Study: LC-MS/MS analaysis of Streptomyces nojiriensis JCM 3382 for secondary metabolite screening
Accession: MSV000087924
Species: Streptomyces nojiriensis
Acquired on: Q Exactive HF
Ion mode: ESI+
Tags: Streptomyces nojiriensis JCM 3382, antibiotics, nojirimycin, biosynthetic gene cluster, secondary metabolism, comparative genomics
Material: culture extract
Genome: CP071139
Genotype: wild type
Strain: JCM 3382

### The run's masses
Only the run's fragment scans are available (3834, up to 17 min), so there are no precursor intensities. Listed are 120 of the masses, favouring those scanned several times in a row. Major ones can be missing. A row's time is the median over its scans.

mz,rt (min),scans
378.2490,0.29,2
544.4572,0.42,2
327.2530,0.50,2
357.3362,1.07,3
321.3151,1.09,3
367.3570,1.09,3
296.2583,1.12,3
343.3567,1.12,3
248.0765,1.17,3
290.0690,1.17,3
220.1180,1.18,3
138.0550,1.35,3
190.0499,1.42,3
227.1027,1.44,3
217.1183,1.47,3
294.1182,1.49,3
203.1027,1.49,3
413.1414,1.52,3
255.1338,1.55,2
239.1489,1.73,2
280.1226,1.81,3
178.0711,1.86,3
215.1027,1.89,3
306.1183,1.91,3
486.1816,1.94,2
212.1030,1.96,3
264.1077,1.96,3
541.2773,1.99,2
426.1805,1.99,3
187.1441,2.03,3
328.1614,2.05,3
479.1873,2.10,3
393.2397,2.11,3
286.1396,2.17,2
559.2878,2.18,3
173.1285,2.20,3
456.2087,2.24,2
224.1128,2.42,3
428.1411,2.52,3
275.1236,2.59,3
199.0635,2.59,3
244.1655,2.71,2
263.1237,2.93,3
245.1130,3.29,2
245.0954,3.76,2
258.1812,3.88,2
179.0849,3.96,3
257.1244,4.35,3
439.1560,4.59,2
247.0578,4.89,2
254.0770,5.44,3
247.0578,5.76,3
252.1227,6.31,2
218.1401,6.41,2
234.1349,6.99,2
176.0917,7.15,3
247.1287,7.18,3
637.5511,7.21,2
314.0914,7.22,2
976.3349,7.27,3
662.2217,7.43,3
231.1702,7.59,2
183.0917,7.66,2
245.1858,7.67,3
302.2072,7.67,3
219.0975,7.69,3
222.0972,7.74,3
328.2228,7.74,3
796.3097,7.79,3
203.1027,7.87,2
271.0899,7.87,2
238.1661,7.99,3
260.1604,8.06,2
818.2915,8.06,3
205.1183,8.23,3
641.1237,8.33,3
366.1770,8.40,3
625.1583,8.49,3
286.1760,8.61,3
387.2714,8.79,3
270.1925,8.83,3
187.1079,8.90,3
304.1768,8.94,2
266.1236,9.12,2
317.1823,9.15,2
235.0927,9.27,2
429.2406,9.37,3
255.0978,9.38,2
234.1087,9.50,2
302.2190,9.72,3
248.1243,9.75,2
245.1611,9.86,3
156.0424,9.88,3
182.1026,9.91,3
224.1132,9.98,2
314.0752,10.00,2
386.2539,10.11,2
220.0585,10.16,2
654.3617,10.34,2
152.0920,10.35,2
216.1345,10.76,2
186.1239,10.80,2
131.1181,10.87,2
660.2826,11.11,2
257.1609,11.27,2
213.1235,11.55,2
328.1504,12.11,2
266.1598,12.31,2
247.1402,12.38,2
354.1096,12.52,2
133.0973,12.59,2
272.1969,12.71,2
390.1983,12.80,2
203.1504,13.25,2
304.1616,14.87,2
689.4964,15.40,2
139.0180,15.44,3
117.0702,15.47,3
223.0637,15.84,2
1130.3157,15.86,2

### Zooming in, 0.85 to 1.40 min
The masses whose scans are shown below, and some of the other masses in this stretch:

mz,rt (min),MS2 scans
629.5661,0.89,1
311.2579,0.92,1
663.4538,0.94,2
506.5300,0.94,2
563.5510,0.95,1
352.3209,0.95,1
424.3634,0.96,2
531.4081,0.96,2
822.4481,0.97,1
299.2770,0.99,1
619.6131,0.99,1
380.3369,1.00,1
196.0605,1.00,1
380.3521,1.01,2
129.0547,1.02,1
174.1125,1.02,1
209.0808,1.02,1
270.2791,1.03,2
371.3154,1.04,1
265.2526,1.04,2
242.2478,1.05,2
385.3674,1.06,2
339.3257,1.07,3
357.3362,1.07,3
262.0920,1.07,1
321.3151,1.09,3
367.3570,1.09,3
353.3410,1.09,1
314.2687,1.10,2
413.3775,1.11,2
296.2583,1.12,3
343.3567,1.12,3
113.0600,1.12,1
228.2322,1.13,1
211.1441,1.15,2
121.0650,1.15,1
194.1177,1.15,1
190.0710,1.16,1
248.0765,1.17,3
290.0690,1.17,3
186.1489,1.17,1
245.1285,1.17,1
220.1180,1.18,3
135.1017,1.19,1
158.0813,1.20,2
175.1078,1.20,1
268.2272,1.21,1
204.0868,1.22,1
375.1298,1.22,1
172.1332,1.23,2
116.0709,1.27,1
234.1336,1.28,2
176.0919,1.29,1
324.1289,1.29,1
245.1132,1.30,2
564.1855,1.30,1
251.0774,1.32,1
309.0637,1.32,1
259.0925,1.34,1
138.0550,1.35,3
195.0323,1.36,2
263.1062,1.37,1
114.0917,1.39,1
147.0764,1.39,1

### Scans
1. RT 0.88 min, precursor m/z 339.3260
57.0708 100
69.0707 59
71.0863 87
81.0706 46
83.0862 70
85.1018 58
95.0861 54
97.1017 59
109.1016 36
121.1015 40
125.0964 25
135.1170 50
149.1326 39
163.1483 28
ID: Ion C22H43O2+, likely [M+H-H2O]+ of C22H44O3; structure open. Estimated probability 0.83. Likely class: Fatty Acyls.
Fragment ions:
- m/z 163.1483 C12H19+
- m/z 149.1326 C11H17+
- m/z 135.1170 C10H15+
- m/z 125.0964 C8H13O+
- m/z 121.1015 C9H13+
- m/z 109.1016 C8H13+
- m/z 97.1017 C7H13+
- m/z 95.0861 C7H11+
- m/z 85.1018 C6H13+
- m/z 83.0862 C6H11+
- m/z 81.0706 C6H9+
- m/z 71.0863 C5H11+
- m/z 69.0707 C5H9+
- m/z 57.0708 C4H9+

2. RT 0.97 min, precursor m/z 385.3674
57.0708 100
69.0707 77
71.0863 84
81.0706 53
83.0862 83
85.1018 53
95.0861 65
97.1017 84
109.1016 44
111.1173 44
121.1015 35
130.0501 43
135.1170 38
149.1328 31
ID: Low-mass fragments fit 149.1328 C11H17+, 135.1170 C10H15+, 130.0501 C5H8NO3+, 121.1015 C9H13+, 111.1173 C8H15+, 109.1016 C8H13+, 97.1017 C7H13+, 95.0861 C7H11+, 85.1018 C6H13+, 83.0862 C6H11+, 81.0706 C6H9+.

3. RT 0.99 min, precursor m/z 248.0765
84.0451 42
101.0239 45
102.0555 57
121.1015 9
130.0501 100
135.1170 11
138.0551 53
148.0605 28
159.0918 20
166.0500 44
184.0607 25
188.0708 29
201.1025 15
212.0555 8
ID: Tentatively N(2)-Succinylglutamate, O=C(O)CCC(=O)NC(CCC(=O)O)C(=O)O (C9H13NO7, [M+H]+). Estimated probability 0.61. Likely class: Carboxylic acids and derivatives.
Ranked candidates for C9H13NO7 [M+H]+:
- 61% N(2)-Succinylglutamate, O=C(O)CCC(=O)NC(CCC(=O)O)C(=O)O
- 39% not listed
Fragment ions:
- m/z 212.0555 C9H10NO5+
- m/z 184.0607 C8H10NO4+
- m/z 166.0500 C8H8NO3+
- m/z 148.0605 C5H10NO4+
- m/z 138.0551 C7H8NO2+
- m/z 130.0501 C5H8NO3+
- m/z 102.0555 C4H8NO2+
- m/z 101.0239 C4H5O3+
- m/z 84.0451 C4H6NO+

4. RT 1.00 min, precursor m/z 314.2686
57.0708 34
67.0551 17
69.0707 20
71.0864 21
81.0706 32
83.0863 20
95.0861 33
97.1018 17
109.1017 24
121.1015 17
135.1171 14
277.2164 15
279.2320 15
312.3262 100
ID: The ion is C18H36NO3+. Estimated probability 1.00.
Fragment ions:
- m/z 279.2320 C18H31O2+
- m/z 135.1171 C10H15+
- m/z 121.1015 C9H13+
- m/z 109.1017 C8H13+
- m/z 97.1018 C7H13+
- m/z 95.0861 C7H11+
- m/z 83.0863 C6H11+
- m/z 81.0706 C6H9+
- m/z 71.0864 C5H11+
- m/z 69.0707 C5H9+
- m/z 67.0551 C5H7+
- m/z 57.0708 C4H9+

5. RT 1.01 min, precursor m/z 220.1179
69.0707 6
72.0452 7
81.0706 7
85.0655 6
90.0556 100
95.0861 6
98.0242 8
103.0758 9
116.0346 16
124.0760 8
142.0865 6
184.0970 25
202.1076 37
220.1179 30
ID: Putatively pantothenic acid (C9H17NO5, [M+H]+): CC(C)(CO)C(O)C(=O)NCCC(=O)O.
Fragment ions:
- m/z 220.1179 C9H18NO5+ precursor
- m/z 202.1076 C9H16NO4+
- m/z 184.0970 C9H14NO3+
- m/z 142.0865 C7H12NO2+
- m/z 124.0760 C7H10NO+
- m/z 116.0346 C4H6NO3+ from *C(=O)NCCC(=O)O
- m/z 103.0758 C5H11O2+ from *C(O)C(C)(C)CO
- m/z 98.0242 C4H4NO2+
- m/z 90.0556 C3H8NO2+
- m/z 85.0655 C5H9O+
- m/z 72.0452 C3H6NO+
- m/z 69.0707 C5H9+

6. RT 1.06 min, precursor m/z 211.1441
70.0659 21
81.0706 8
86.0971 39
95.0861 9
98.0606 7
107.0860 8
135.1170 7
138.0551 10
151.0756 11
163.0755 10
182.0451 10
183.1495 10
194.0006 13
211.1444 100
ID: Ion formula probably C11H19N2O2+. Estimated probability 0.86.
Fragment ions:
- m/z 211.1444 C11H19N2O2+ precursor
- m/z 183.1495 C10H19N2O+
- m/z 151.0756 C9H11O2+
- m/z 138.0551 C7H8NO2+
- m/z 135.1170 C10H15+
- m/z 107.0860 C8H11+
- m/z 98.0606 C5H8NO+
- m/z 95.0861 C7H11+
- m/z 86.0971 C5H12N+
- m/z 81.0706 C6H9+
- m/z 70.0659 C4H8N+

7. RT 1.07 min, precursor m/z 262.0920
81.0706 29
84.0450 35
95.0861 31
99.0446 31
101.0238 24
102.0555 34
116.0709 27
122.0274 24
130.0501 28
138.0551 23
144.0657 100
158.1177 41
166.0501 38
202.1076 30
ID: Ion formula probably C10H16NO7+. Estimated probability 0.81. Likely class: Carboxylic acids and derivatives.
Fragment ions:
- m/z 166.0501 C8H8NO3+
- m/z 144.0657 C6H10NO3+
- m/z 138.0551 C7H8NO2+
- m/z 130.0501 C5H8NO3+
- m/z 116.0709 C5H10NO2+
- m/z 102.0555 C4H8NO2+
- m/z 101.0238 C4H5O3+
- m/z 99.0446 C5H7O2+
- m/z 95.0861 C7H11+
- m/z 84.0450 C4H6NO+
- m/z 81.0706 C6H9+

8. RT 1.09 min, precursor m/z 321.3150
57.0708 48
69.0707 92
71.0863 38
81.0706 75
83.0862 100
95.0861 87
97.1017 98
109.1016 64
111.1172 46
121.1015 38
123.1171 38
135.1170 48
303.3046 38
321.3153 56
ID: The ion is C22H41O+. Estimated probability 1.00. Likely class: Fatty Acyls. Possibly formed in the source.
Fragment ions:
- m/z 321.3153 C22H41O+ precursor
- m/z 303.3046 C22H39+
- m/z 135.1170 C10H15+
- m/z 123.1171 C9H15+
- m/z 121.1015 C9H13+
- m/z 111.1172 C8H15+
- m/z 109.1016 C8H13+
- m/z 97.1017 C7H13+
- m/z 95.0861 C7H11+
- m/z 83.0862 C6H11+
- m/z 81.0706 C6H9+
- m/z 71.0863 C5H11+
- m/z 69.0707 C5H9+
- m/z 57.0708 C4H9+

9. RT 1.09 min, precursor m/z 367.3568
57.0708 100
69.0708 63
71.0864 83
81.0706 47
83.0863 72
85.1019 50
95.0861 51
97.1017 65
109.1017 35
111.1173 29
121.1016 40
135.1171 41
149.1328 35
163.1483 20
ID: The ion is C24H47O2+. Estimated probability 1.00. Likely class: Fatty Acyls.
Fragment ions:
- m/z 163.1483 C12H19+
- m/z 149.1328 C11H17+
- m/z 135.1171 C10H15+
- m/z 121.1016 C9H13+
- m/z 111.1173 C8H15+
- m/z 109.1017 C8H13+
- m/z 97.1017 C7H13+
- m/z 95.0861 C7H11+
- m/z 85.1019 C6H13+
- m/z 83.0863 C6H11+
- m/z 81.0706 C6H9+
- m/z 71.0864 C5H11+
- m/z 69.0708 C5H9+
- m/z 57.0708 C4H9+

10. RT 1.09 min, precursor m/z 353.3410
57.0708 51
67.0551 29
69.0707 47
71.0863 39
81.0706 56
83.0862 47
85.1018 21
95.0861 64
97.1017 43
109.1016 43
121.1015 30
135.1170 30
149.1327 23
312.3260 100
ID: The ion is C23H45O2+. Estimated probability 1.00. Likely class: Fatty Acyls.
Fragment ions:
- m/z 149.1327 C11H17+
- m/z 135.1170 C10H15+
- m/z 121.1015 C9H13+
- m/z 109.1016 C8H13+
- m/z 97.1017 C7H13+
- m/z 95.0861 C7H11+
- m/z 85.1018 C6H13+
- m/z 83.0862 C6H11+
- m/z 81.0706 C6H9+
- m/z 71.0863 C5H11+
- m/z 69.0707 C5H9+
- m/z 67.0551 C5H7+
- m/z 57.0708 C4H9+

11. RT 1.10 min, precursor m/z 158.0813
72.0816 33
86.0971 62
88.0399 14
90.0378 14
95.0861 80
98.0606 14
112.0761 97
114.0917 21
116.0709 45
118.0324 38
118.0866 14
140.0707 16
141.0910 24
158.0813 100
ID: Ion C7H12NO3+, likely [M+H]+ of C7H11NO3; structure open. Estimated probability 0.86.
Fragment ions:
- m/z 158.0813 C7H12NO3+ precursor
- m/z 140.0707 C7H10NO2+
- m/z 116.0709 C5H10NO2+
- m/z 114.0917 C6H12NO+
- m/z 112.0761 C6H10NO+
- m/z 98.0606 C5H8NO+
- m/z 88.0399 C3H6NO2+
- m/z 86.0971 C5H12N+
- m/z 72.0816 C4H10N+

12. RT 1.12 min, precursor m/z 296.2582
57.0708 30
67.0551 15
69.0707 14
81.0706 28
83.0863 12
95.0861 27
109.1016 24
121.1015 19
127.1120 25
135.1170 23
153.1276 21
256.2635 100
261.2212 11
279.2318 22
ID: The ion is C18H34NO2+. Estimated probability 1.00.
Fragment ions:
- m/z 279.2318 C18H31O2+
- m/z 261.2212 C18H29O+
- m/z 153.1276 C10H17O+
- m/z 135.1170 C10H15+
- m/z 127.1120 C8H15O+
- m/z 121.1015 C9H13+
- m/z 109.1016 C8H13+
- m/z 95.0861 C7H11+
- m/z 83.0863 C6H11+
- m/z 81.0706 C6H9+
- m/z 69.0707 C5H9+
- m/z 67.0551 C5H7+
- m/z 57.0708 C4H9+

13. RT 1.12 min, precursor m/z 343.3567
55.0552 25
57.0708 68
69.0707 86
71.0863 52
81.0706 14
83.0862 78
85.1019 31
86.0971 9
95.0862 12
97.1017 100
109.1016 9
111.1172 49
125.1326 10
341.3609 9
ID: Ion C22H47O2+, likely [M+H]+ of C22H46O2; structure open. Estimated probability 0.92. Likely class: Fatty Acyls.
Ranked candidates for C22H46O2 [M+H]+:
- 6% 1,22-Docosanediol, OCCCCCCCCCCCCCCCCCCCCCCO
- 5% docosane-1,13-diol, CCCCCCCCCC(O)CCCCCCCCCCCCO
- 3% CC(O)CCCCCCCCCCCCCCCCCCCCO (in silico)
- 3% CCCCCCCCCCC(O)CCCCCCCCCCCO (in silico)
- 83% not listed
Fragment ions:
- m/z 125.1326 C9H17+
- m/z 111.1172 C8H15+
- m/z 109.1016 C8H13+
- m/z 97.1017 C7H13+
- m/z 95.0862 C7H11+
- m/z 85.1019 C6H13+
- m/z 83.0862 C6H11+
- m/z 81.0706 C6H9+
- m/z 71.0863 C5H11+
- m/z 69.0707 C5H9+
- m/z 57.0708 C4H9+
- m/z 55.0552 C4H7+

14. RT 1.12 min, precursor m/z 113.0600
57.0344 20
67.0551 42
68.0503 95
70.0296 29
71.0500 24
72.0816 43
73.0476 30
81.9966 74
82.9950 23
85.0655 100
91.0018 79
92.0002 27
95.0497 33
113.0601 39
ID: Ion formula probably C6H9O2+. Some main peaks are unassigned, so the spectrum may be mixed.

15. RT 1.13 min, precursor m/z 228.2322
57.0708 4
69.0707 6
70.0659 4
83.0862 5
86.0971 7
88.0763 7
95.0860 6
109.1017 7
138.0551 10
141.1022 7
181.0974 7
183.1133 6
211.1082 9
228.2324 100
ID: Ion formula probably C14H30NO+. Estimated probability 0.68.
Ranked candidates for C14H29NO [M+H]+:
- 18% Tetradecanamide, CCCCCCCCCCCCCC(N)=O
- 82% not listed
Fragment ions:
- m/z 228.2324 C14H30NO+ precursor
- m/z 109.1017 C8H13+
- m/z 95.0860 C7H11+
- m/z 88.0763 C4H10NO+
- m/z 86.0971 C5H12N+
- m/z 83.0862 C6H11+
- m/z 70.0659 C4H8N+
- m/z 69.0707 C5H9+
- m/z 57.0708 C4H9+

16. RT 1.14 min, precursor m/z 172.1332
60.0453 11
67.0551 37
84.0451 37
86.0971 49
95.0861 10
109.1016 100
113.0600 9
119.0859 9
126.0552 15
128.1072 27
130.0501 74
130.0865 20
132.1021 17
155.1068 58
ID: The ion is C9H18NO2+. Estimated probability 0.91.
Fragment ions:
- m/z 155.1068 C9H15O2+
- m/z 132.1021 C6H14NO2+
- m/z 130.0865 C6H12NO2+
- m/z 128.1072 C7H14NO+
- m/z 119.0859 C9H11+
- m/z 113.0600 C6H9O2+
- m/z 109.1016 C8H13+
- m/z 95.0861 C7H11+
- m/z 86.0971 C5H12N+
- m/z 84.0451 C4H6NO+
- m/z 67.0551 C5H7+
- m/z 60.0453 C2H6NO+

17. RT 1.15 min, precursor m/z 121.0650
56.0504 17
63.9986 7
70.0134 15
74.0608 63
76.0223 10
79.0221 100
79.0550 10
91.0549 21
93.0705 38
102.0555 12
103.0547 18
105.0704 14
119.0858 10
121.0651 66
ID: The ion is C8H9O+.

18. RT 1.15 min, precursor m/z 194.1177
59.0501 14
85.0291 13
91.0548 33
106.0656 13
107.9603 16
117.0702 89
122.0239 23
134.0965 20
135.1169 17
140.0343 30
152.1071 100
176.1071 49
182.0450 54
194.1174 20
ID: The ion is C11H16NO2+. Estimated probability 0.99.
Ranked candidates:
- 21% N-(1-Hydroxy-3-phenylpropan-2-yl)acetamide, CC(=O)NC(CO)Cc1ccccc1 as [M+H]+
- 4% Cinnamyl acetate, CC(=O)OCC=Cc1ccccc1 as [M+NH4]+
- 75% not listed
Fragment ions:
- m/z 194.1174 C11H16NO2+ precursor
- m/z 176.1071 C11H14NO+
- m/z 152.1071 C9H14NO+
- m/z 135.1169 C10H15+
- m/z 134.0965 C9H12N+
- m/z 122.0239 C6H4NO2+
- m/z 117.0702 C9H9+
- m/z 106.0656 C7H8N+
- m/z 91.0548 C7H7+
- m/z 85.0291 C4H5O2+
- m/z 59.0501 C3H7O+

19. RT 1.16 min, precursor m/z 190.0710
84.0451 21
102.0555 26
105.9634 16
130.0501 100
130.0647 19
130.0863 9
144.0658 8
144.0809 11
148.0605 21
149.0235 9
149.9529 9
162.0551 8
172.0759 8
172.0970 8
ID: Ion C7H12NO5+, likely [M+H]+ of C7H11NO5; structure open. Estimated probability 0.90.
Ranked candidates for C7H11NO5 [M+H]+:
- 26% N-acetyl-dl-glutamic acid, CC(=O)NC(CCC(=O)O)C(=O)O
- 74% not listed
Fragment ions:
- m/z 148.0605 C5H10NO4+
- m/z 144.0658 C6H10NO3+
- m/z 130.0501 C5H8NO3+
- m/z 102.0555 C4H8NO2+
- m/z 84.0451 C4H6NO+

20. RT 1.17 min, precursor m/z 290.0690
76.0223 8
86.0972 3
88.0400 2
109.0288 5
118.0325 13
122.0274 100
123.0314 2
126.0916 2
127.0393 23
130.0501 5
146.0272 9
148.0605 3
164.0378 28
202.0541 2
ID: Ion C11H16NO6S+, likely [M+H]+ of C11H15NO6S; structure open. Estimated probability 0.93.
Ranked candidates for C11H15NO6S [M+H]+:
- 12% CC(=O)NC(CSC1CC(=O)CC1C(=O)O)C(=O)O (in silico)
- 6% CC(=O)NC(CSCC1C(=O)CC1C(=O)O)C(=O)O
- 3% CC(=O)NC(CSC(C=CC=O)CC(=O)O)C(=O)O (in silico)
- 79% not listed
Fragment ions:
- m/z 164.0378 C5H10NO3S+
- m/z 146.0272 C5H8NO2S+
- m/z 130.0501 C5H8NO3+
- m/z 127.0393 C6H7O3+
- m/z 122.0274 C3H8NO2S+
- m/z 118.0325 C4H8NOS+
- m/z 109.0288 C6H5O2+
- m/z 76.0223 C2H6NS+

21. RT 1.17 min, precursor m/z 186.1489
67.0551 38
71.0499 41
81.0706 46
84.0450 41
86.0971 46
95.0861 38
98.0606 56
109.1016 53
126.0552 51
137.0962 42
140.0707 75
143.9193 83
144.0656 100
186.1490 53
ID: Ion formula probably C10H20NO2+. Estimated probability 0.83.
Fragment ions:
- m/z 186.1490 C10H20NO2+ precursor
- m/z 137.0962 C9H13O+
- m/z 109.1016 C8H13+
- m/z 95.0861 C7H11+
- m/z 81.0706 C6H9+
- m/z 71.0499 C4H7O+
- m/z 67.0551 C5H7+

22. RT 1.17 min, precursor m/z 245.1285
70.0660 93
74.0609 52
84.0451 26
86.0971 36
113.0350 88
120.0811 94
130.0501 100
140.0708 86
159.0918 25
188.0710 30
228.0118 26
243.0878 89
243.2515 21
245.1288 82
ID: Ion formula probably C14H17N2O2+. Estimated probability 0.68.
Fragment ions:
- m/z 245.1288 C14H17N2O2+ precursor
- m/z 188.0710 C11H10NO2+
- m/z 159.0918 C10H11N2+
- m/z 140.0708 C7H10NO2+
- m/z 120.0811 C8H10N+
- m/z 113.0350 C4H5N2O2+
- m/z 86.0971 C5H12N+
- m/z 84.0451 C4H6NO+
- m/z 74.0609 C3H8NO+
- m/z 70.0660 C4H8N+

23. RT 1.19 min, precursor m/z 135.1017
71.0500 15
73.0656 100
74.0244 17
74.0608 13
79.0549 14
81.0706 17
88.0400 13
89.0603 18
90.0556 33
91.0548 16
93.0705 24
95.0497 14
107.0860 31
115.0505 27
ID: Ion C6H15O3+, likely [M+H]+ of C6H14O3; structure open.

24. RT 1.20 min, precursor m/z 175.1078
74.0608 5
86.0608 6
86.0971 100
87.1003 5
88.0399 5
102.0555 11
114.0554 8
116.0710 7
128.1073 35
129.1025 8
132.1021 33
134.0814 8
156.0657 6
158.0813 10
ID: Elutes with scan 11, and the two masses fit one molecule, C7H11NO3, as [M+H]+ there and [M+NH4]+ here. That would make the ion C7H15N2O3+.
Ranked candidates for C7H14N2O3 [M+H]+:
- 23% CC(C)CC(NC(N)=O)C(=O)O
- 4% 2-(carbamoylamino)-3-methylpentanoic acid, CCC(C)C(NC(N)=O)C(=O)O
- 73% not listed
Fragment ions:
- m/z 158.0813 C7H12NO3+
- m/z 134.0814 C5H12NO3+
- m/z 132.1021 C6H14NO2+
- m/z 129.1025 C6H13N2O+
- m/z 116.0710 C5H10NO2+
- m/z 114.0554 C5H8NO2+
- m/z 102.0555 C4H8NO2+
- m/z 88.0399 C3H6NO2+
- m/z 86.0971 C5H12N+
- m/z 86.0608 C4H8NO+
- m/z 74.0608 C3H8NO+

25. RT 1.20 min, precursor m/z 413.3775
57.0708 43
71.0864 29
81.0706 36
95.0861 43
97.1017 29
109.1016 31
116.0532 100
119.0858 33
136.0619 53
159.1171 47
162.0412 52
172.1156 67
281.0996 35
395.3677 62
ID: Precursor loses H2O to 395.3677. Low-mass fragments fit 162.0412 C6H4N5O+, 159.1171 C12H15+, 136.0619 C5H6N5+, 119.0858 C9H11+, 109.1016 C8H13+, 97.1017 C7H13+, 95.0861 C7H11+.

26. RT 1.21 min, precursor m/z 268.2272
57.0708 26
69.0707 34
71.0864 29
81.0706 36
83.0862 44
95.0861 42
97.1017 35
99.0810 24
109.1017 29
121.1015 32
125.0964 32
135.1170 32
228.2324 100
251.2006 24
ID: The ion is C16H30NO2+. Estimated probability 0.98.
Fragment ions:
- m/z 251.2006 C16H27O2+
- m/z 135.1170 C10H15+
- m/z 125.0964 C8H13O+
- m/z 121.1015 C9H13+
- m/z 109.1017 C8H13+
- m/z 99.0810 C6H11O+
- m/z 97.1017 C7H13+
- m/z 95.0861 C7H11+
- m/z 83.0862 C6H11+
- m/z 81.0706 C6H9+
- m/z 71.0864 C5H11+
- m/z 69.0707 C5H9+
- m/z 57.0708 C4H9+

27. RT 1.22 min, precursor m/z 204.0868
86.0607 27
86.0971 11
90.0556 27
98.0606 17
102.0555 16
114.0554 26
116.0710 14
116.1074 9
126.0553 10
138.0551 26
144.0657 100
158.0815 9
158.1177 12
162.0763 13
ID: The ion is C8H14NO5+. Estimated probability 1.00. Likely class: Carboxylic acids and derivatives.
Fragment ions:
- m/z 162.0763 C6H12NO4+
- m/z 158.0815 C7H12NO3+
- m/z 144.0657 C6H10NO3+
- m/z 138.0551 C7H8NO2+
- m/z 126.0553 C6H8NO2+
- m/z 116.1074 C6H14NO+
- m/z 116.0710 C5H10NO2+
- m/z 114.0554 C5H8NO2+
- m/z 102.0555 C4H8NO2+
- m/z 98.0606 C5H8NO+
- m/z 90.0556 C3H8NO2+
- m/z 86.0971 C5H12N+
- m/z 86.0607 C4H8NO+

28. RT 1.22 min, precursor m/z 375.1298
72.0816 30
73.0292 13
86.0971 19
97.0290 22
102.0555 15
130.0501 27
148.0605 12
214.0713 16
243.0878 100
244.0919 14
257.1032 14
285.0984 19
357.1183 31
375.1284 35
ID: Ion C17H19N4O6+, likely [M+H]+ of C17H18N4O6; structure open. Estimated probability 0.80. Likely class: Pteridines and derivatives.
Ranked candidates for C17H18N4O6 [M+H]+:
- 20% Vitamin B2 aldehyde, Cc1cc2nc3c(=O)[nH]c(=O)nc-3n(CC(O)C(O)C(O)C=O)c2cc1C
- 18% Cc1cc2nc3c(=O)[nH]c(=O)nc-3n(CC3OC(O)C(O)C3O)c2cc1C
- 62% not listed
Fragment ions:
- m/z 375.1284 C17H19N4O6+ precursor
- m/z 285.0984 C14H13N4O3+
- m/z 243.0878 C12H11N4O2+
- m/z 214.0713 C9H12NO5+
- m/z 148.0605 C5H10NO4+
- m/z 130.0501 C5H8NO3+
- m/z 102.0555 C4H8NO2+
- m/z 97.0290 C5H5O2+
- m/z 86.0971 C5H12N+
- m/z 73.0292 C3H5O2+
- m/z 72.0816 C4H10N+

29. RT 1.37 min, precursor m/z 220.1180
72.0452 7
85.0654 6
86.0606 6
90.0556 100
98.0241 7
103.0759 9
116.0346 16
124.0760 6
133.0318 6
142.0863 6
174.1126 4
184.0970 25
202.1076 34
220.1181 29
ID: [M+H]+ of pantothenic acid (C9H17NO5); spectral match. CC(C)(CO)C(O)C(=O)NCCC(=O)O. Belongs to Organic oxygen compounds / Organooxygen compounds.
Fragment ions:
- m/z 220.1181 C9H18NO5+ precursor
- m/z 202.1076 C9H16NO4+
- m/z 184.0970 C9H14NO3+
- m/z 174.1126 C8H16NO3+
- m/z 142.0863 C7H12NO2+
- m/z 124.0760 C7H10NO+
- m/z 116.0346 C4H6NO3+ from *C(=O)NCCC(=O)O
- m/z 103.0759 C5H11O2+ from *C(O)C(C)(C)CO
- m/z 98.0241 C4H4NO2+
- m/z 90.0556 C3H8NO2+
- m/z 85.0654 C5H9O+
- m/z 72.0452 C3H6NO+

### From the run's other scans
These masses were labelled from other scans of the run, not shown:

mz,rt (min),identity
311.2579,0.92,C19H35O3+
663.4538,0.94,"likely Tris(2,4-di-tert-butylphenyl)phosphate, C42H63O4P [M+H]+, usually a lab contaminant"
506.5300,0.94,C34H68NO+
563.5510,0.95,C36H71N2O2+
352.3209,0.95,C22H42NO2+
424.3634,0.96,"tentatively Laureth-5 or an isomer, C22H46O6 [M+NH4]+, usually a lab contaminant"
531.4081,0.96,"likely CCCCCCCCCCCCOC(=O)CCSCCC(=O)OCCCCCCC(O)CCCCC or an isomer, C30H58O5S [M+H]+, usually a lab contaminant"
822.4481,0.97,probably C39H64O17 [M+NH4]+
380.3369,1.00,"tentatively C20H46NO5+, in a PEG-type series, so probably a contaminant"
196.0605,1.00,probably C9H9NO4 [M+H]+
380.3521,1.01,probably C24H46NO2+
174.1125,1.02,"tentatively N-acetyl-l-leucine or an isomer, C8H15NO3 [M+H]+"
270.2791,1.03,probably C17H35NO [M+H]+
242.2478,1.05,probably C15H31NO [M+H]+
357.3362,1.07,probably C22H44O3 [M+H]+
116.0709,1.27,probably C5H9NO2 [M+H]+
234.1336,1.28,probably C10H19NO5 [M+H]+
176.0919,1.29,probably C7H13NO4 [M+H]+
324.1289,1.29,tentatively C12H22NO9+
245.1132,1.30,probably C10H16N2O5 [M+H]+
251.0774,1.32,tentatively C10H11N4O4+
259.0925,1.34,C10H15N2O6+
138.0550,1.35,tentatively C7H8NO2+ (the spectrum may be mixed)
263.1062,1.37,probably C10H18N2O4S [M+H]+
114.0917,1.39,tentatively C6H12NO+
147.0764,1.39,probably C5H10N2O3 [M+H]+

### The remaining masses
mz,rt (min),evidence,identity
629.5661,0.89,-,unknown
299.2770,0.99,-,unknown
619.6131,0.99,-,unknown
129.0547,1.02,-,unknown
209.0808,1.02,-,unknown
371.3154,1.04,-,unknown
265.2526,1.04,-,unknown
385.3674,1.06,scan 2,unknown
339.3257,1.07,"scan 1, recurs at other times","probably C22H44O3 [M+H-H2O]+ (perhaps background, or a peak's tail)"
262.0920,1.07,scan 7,tentatively C10H16NO7+
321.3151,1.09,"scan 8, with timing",probably [M+H-2H2O]+ of the molecule that gives 357.3362 (C22H44O3)
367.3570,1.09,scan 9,C24H47O2+
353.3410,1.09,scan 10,C23H45O2+
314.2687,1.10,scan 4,C18H36NO3+
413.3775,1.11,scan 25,unknown
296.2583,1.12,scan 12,C18H34NO2+
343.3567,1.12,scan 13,probably C22H46O2 [M+H]+
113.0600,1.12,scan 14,tentatively C6H9O2+ (the spectrum may be mixed)
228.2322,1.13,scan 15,tentatively C14H30NO+
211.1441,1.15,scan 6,tentatively C11H19N2O2+
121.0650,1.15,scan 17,probably C8H9O+
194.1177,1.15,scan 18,C11H16NO2+
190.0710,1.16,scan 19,probably C7H11NO5 [M+H]+
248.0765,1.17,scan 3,"tentatively N(2)-Succinylglutamate, C9H13NO7 [M+H]+"
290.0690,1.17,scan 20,probably C11H15NO6S [M+H]+
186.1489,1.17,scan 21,tentatively C10H20NO2+
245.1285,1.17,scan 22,tentatively C14H17N2O2+
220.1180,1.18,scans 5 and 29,"putatively pantothenic acid, C9H17NO5 [M+H]+"
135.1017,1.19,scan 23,probably C6H14O3 [M+H]+
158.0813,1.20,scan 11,probably C7H11NO3 [M+H]+
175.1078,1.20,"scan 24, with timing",probably [M+NH4]+ of the molecule that gives 158.0813 (C7H11NO3)
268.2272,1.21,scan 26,C16H30NO2+
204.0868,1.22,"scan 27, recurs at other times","C8H14NO5+ (perhaps background, or a peak's tail)"
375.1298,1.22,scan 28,probably C17H18N4O6 [M+H]+
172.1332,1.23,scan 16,C9H18NO2+
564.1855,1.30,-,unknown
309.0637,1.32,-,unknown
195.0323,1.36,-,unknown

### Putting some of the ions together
- At 1.07 min, 2 masses probably come from one molecule, C22H44O3: 357.3362 [M+H]+ and 321.3151 [M+H-2H2O]+.
- At 1.20 min, 2 masses probably come from one molecule, C7H11NO3: 158.0813 [M+H]+ and 175.1078 [M+NH4]+.